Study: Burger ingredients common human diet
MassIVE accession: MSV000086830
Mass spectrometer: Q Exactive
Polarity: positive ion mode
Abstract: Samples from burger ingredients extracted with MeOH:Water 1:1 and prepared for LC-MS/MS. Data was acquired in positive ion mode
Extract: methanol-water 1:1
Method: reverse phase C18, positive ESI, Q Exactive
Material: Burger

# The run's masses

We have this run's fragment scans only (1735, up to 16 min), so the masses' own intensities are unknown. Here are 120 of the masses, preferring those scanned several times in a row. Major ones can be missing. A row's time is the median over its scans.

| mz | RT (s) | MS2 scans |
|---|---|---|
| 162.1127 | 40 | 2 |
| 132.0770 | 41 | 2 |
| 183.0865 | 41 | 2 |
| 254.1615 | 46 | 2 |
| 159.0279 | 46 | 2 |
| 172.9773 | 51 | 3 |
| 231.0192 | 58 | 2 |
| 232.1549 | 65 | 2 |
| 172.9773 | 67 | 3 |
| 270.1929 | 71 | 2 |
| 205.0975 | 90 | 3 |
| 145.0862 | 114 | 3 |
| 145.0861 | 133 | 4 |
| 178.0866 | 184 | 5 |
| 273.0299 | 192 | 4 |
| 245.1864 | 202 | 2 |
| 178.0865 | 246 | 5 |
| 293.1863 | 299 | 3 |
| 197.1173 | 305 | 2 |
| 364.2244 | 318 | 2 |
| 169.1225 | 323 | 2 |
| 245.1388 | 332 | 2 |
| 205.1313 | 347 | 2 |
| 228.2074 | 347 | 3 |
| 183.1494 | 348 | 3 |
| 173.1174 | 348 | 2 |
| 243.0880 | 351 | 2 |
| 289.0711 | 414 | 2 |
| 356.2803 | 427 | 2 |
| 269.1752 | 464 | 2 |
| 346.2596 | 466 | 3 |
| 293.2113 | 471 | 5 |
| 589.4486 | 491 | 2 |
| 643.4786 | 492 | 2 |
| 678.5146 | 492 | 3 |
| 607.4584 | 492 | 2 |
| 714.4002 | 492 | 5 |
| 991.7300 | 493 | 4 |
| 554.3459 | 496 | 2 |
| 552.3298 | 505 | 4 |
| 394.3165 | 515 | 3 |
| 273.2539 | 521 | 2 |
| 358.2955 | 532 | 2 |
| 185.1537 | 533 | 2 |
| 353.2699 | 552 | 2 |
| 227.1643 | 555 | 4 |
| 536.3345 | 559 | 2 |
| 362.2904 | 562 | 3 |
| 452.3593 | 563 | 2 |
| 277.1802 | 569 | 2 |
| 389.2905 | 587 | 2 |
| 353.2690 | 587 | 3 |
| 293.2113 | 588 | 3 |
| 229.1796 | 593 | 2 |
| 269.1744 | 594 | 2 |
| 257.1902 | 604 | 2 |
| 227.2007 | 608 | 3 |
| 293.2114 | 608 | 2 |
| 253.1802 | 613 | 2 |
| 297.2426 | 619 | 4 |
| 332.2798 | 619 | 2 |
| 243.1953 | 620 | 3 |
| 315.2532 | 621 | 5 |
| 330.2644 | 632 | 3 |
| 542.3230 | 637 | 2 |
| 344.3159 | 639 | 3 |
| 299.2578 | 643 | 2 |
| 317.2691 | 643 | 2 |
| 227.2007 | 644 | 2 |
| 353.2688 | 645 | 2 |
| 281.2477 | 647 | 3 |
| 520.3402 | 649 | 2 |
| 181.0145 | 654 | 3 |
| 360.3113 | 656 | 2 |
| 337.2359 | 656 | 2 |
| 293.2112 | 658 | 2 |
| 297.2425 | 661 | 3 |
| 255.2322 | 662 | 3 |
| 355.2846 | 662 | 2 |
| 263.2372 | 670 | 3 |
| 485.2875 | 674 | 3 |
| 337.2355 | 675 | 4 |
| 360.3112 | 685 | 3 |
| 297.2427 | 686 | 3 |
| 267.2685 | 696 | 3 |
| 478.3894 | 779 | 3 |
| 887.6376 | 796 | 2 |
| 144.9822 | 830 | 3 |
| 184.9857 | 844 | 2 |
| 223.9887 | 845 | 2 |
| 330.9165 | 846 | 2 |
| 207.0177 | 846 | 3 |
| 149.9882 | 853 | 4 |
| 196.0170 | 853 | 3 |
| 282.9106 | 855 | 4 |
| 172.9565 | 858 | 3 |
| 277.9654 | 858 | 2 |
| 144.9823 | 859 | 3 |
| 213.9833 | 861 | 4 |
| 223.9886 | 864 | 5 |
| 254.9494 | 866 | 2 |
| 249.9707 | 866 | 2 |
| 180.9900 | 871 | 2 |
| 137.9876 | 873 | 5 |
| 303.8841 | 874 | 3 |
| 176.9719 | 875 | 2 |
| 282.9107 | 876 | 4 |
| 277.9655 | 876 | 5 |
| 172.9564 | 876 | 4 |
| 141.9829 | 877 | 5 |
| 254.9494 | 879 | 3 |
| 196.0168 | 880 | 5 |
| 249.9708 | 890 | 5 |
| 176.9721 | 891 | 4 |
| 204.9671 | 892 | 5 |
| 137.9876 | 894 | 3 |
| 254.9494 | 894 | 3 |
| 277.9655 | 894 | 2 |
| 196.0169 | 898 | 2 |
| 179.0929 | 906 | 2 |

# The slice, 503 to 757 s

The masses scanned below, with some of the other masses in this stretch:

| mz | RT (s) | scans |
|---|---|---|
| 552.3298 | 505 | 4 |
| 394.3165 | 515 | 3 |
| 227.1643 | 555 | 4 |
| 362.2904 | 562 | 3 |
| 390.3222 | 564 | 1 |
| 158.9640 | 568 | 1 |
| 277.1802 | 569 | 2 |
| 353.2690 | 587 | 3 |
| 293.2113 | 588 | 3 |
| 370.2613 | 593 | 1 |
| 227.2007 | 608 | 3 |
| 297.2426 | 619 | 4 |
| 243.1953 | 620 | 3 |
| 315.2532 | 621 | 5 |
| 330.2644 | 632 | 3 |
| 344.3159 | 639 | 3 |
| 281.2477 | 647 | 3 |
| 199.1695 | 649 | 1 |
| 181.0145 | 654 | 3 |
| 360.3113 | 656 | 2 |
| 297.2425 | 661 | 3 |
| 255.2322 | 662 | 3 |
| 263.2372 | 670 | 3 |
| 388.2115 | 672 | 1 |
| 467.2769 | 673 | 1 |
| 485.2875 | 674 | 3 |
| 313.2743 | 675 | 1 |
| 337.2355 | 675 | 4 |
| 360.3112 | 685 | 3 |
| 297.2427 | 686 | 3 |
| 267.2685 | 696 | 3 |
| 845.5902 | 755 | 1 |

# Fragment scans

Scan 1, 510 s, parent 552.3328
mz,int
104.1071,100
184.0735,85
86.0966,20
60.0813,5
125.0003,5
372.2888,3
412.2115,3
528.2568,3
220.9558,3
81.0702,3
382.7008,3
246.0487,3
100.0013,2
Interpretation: Tentatively the lipid LPC 18:2;O2 (C26H50NO9P, [M+H]+).
Peak formulas, by exact mass: 60.0813 C3H10N+ | 86.0966 C5H12N+ | 104.1071 C5H14NO+ | 125.0003 C2H6O4P+ | 184.0735 C5H15NO4P+

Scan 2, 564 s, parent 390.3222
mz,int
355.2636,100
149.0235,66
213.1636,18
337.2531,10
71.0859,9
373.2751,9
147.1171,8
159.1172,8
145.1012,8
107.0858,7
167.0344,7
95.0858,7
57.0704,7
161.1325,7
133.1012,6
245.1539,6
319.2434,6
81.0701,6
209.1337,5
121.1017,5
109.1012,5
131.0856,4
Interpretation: Small ions: 161.1325 C12H17+, 159.1172 C12H15+, 147.1171 C11H15+, 145.1012 C11H13+, 133.1012 C10H13+, 121.1017 C9H13+, 107.0858 C8H11+, 95.0858 C7H11+, 81.0701 C6H9+, 71.0859 C5H11+, 57.0704 C4H9+. Formula: undetermined. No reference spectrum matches.

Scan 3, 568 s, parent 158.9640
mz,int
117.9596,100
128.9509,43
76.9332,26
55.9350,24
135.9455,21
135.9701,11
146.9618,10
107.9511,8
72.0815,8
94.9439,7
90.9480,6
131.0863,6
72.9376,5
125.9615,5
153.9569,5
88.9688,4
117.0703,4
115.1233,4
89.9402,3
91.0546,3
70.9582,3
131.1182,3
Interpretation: Likely salt cluster ion.

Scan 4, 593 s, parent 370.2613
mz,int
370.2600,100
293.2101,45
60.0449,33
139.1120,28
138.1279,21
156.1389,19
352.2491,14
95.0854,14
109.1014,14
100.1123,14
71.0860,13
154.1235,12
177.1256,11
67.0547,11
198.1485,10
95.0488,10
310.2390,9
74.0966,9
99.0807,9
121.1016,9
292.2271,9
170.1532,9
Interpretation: Composition C20H36NO5+; not identified further.
Peak formulas, by exact mass: 60.0449 C2H6NO+ | 67.0547 C5H7+ | 71.0860 C5H11+ | 74.0966 C4H12N+ | 95.0488 C6H7O+ | 95.0854 C7H11+ | 99.0807 C6H11O+ | 100.1123 C6H14N+ | 109.1014 C8H13+ | 121.1016 C9H13+ | 138.1279 C9H16N+ | 139.1120 C9H15O+ | 154.1235 C9H16NO+ | 156.1389 C9H18NO+ | 170.1532 C10H20NO+ | 198.1485 C11H20NO2+ | 292.2271 C18H30NO2+ (C2H6O3 lost) | 310.2390 C18H32NO3+ (C2H4O2 lost) | 352.2491 C20H34NO4+ (H2O lost) | 370.2600 C20H36NO5+ precursor

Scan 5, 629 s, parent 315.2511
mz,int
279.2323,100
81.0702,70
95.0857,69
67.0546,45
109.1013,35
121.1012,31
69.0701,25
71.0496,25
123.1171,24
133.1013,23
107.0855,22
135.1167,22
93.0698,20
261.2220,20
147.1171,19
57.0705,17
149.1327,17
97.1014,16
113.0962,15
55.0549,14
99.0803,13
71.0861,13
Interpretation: Small ions: 113.0962 C7H13O+, 109.1013 C8H13+, 107.0855 C8H11+, 99.0803 C6H11O+, 97.1014 C7H13+, 95.0857 C7H11+, 93.0698 C7H9+, 81.0702 C6H9+, 71.0861 C5H11+, 71.0496 C4H7O+, 69.0701 C5H9+, 67.0546 C5H7+, 57.0705 C4H9+, 55.0549 C4H7+. Formula: undetermined. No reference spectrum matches.

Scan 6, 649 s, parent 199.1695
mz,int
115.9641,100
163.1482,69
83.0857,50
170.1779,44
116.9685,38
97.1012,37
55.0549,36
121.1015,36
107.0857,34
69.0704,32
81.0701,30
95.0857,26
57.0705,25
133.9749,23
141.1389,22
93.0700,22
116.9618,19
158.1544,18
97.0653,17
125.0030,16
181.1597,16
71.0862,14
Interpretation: Composition C12H23O2+; not identified further.
Peak formulas, by exact mass: 55.0549 C4H7+ | 57.0705 C4H9+ | 69.0704 C5H9+ | 71.0862 C5H11+ | 81.0701 C6H9+ | 83.0857 C6H11+ | 93.0700 C7H9+ | 95.0857 C7H11+ | 97.0653 C6H9O+ | 97.1012 C7H13+ | 107.0857 C8H11+ | 121.1015 C9H13+ | 163.1482 C12H19+ (2 H2O lost) | 181.1597 C12H21O+ (H2O lost)
Structure candidates, most likely first: 9% 5-Dodecanolide, CCCCCCCC1CCCC(=O)O1 as [M+H]+ | 6% 3-hydroxylauric acid, CCCCCCCCCC(O)CC(=O)O as [M+H-H2O]+ | 4% 12-Hydroxy lauric acid, O=C(O)CCCCCCCCCCCO as [M+H-H2O]+ | 81% not listed

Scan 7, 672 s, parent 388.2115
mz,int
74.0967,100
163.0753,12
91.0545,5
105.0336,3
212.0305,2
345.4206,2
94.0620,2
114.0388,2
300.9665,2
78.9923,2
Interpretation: Tentative composition C22H30NO5+. A better scan would help confirm this.
Peak formulas, by exact mass: 74.0967 C4H12N+ | 91.0545 C7H7+ | 163.0753 C10H11O2+

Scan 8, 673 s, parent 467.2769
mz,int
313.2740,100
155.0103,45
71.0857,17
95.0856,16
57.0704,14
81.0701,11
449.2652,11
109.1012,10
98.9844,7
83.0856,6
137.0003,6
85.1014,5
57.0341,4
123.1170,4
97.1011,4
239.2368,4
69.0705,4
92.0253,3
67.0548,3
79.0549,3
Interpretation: Tentative composition C22H44O8P+. Class: Glycerophospholipids.
Peak formulas, by exact mass: 57.0341 C3H5O+ | 57.0704 C4H9+ | 71.0857 C5H11+ | 81.0701 C6H9+ | 83.0856 C6H11+ | 85.1014 C6H13+ | 95.0856 C7H11+ | 98.9844 H4O4P+ | 109.1012 C8H13+ | 123.1170 C9H15+ | 137.0003 C3H6O4P+ | 155.0103 C3H8O5P+ | 313.2740 C19H37O3+ | 449.2652 C22H42O7P+ (H2O lost)

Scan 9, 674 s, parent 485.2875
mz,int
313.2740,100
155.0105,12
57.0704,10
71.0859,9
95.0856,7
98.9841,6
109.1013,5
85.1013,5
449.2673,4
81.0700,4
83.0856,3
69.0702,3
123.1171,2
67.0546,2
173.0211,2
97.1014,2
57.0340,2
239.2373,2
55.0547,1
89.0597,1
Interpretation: Tentative: LPG 16:0 (C22H45O9P, [M+H]+). Compound class: lysophosphatidylglycerol.
Peak formulas, by exact mass: 109.1013 C8H13+ | 155.0105 C3H8O5P+ | 173.0211 C3H10O6P+ | 239.2373 C16H31O+ | 313.2740 C19H37O3+ | 449.2673 C22H42O7P+ (2 H2O lost)

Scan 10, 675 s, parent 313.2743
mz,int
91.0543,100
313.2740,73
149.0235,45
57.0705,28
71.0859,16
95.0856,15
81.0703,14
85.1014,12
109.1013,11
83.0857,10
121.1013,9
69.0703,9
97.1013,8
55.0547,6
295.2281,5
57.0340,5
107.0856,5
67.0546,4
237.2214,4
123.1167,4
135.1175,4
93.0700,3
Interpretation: Tentatively the lipid MG 16:0 (C19H38O4, [M+H-H2O]+).
Peak formulas, by exact mass: 55.0547 C4H7+ | 57.0340 C3H5O+ | 57.0705 C4H9+ | 67.0546 C5H7+ | 69.0703 C5H9+ | 71.0859 C5H11+ | 81.0703 C6H9+ | 83.0857 C6H11+ | 85.1014 C6H13+ | 91.0543 C7H7+ | 95.0856 C7H11+ | 97.1013 C7H13+ | 107.0856 C8H11+ | 109.1013 C8H13+ | 121.1013 C9H13+ | 237.2214 C16H29O+ (C3H8O2 lost) | 313.2740 C19H37O3+ precursor

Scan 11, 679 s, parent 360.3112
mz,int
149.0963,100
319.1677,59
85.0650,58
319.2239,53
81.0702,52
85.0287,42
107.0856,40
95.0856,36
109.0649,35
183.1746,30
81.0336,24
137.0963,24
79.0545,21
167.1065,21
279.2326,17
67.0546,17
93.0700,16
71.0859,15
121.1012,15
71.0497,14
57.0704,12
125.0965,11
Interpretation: Small ions: 149.0963 C10H13O+, 137.0963 C9H13O+, 125.0965 C8H13O+, 121.1012 C9H13+, 109.0649 C7H9O+, 107.0856 C8H11+, 95.0856 C7H11+, 93.0700 C7H9+, 85.0650 C5H9O+, 85.0287 C4H5O2+, 81.0702 C6H9+, 81.0336 C5H5O+, 79.0545 C6H7+, 71.0859 C5H11+, 71.0497 C4H7O+, 67.0546 C5H7+, 57.0704 C4H9+. Formula: undetermined. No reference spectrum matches.

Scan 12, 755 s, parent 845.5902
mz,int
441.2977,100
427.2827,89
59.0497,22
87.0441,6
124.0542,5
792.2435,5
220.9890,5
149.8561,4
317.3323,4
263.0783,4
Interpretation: Small ions: 87.0441 C4H7O2+, 59.0497 C3H7O+. Formula: undetermined. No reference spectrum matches.

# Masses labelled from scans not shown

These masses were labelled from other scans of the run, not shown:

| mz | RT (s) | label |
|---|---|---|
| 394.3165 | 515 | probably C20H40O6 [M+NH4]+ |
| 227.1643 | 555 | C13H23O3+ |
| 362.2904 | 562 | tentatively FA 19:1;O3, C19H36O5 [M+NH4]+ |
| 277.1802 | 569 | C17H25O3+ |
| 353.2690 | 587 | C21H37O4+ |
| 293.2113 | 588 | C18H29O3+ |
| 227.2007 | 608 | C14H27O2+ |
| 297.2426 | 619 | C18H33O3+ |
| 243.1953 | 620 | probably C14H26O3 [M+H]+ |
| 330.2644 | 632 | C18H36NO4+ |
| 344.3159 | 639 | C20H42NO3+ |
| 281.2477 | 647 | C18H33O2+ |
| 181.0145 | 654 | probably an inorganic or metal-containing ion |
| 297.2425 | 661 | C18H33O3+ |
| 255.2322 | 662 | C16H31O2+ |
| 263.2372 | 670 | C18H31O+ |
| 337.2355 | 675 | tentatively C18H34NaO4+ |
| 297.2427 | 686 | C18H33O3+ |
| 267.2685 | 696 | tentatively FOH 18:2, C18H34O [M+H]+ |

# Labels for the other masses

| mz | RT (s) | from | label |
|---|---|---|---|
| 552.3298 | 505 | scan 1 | tentatively LPC 18:2;O2, C26H50NO9P [M+H]+ |
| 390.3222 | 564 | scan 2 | no label |
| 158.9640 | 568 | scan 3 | probably a salt cluster ion |
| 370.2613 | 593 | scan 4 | C20H36NO5+ |
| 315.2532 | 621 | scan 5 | no label |
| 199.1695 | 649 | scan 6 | C12H23O2+ |
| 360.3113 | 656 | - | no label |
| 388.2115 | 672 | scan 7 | tentatively C22H30NO5+ |
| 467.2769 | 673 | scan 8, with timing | probably [M+H-H2O]+ of the molecule that gives 485.2875 (tentatively LPG 16:0 or an isomer) |
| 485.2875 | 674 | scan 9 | tentatively LPG 16:0 or an isomer, C22H45O9P [M+H]+ |
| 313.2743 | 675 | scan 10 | tentatively MG 16:0, C19H38O4 [M+H-H2O]+ |
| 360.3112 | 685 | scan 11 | no label |
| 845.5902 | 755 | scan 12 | no label |

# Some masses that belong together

- At 674 s, 2 masses probably come from one molecule, tentatively LPG 16:0 or an isomer (C22H45O9P): 485.2875 [M+H]+ and 467.2769 [M+H-H2O]+.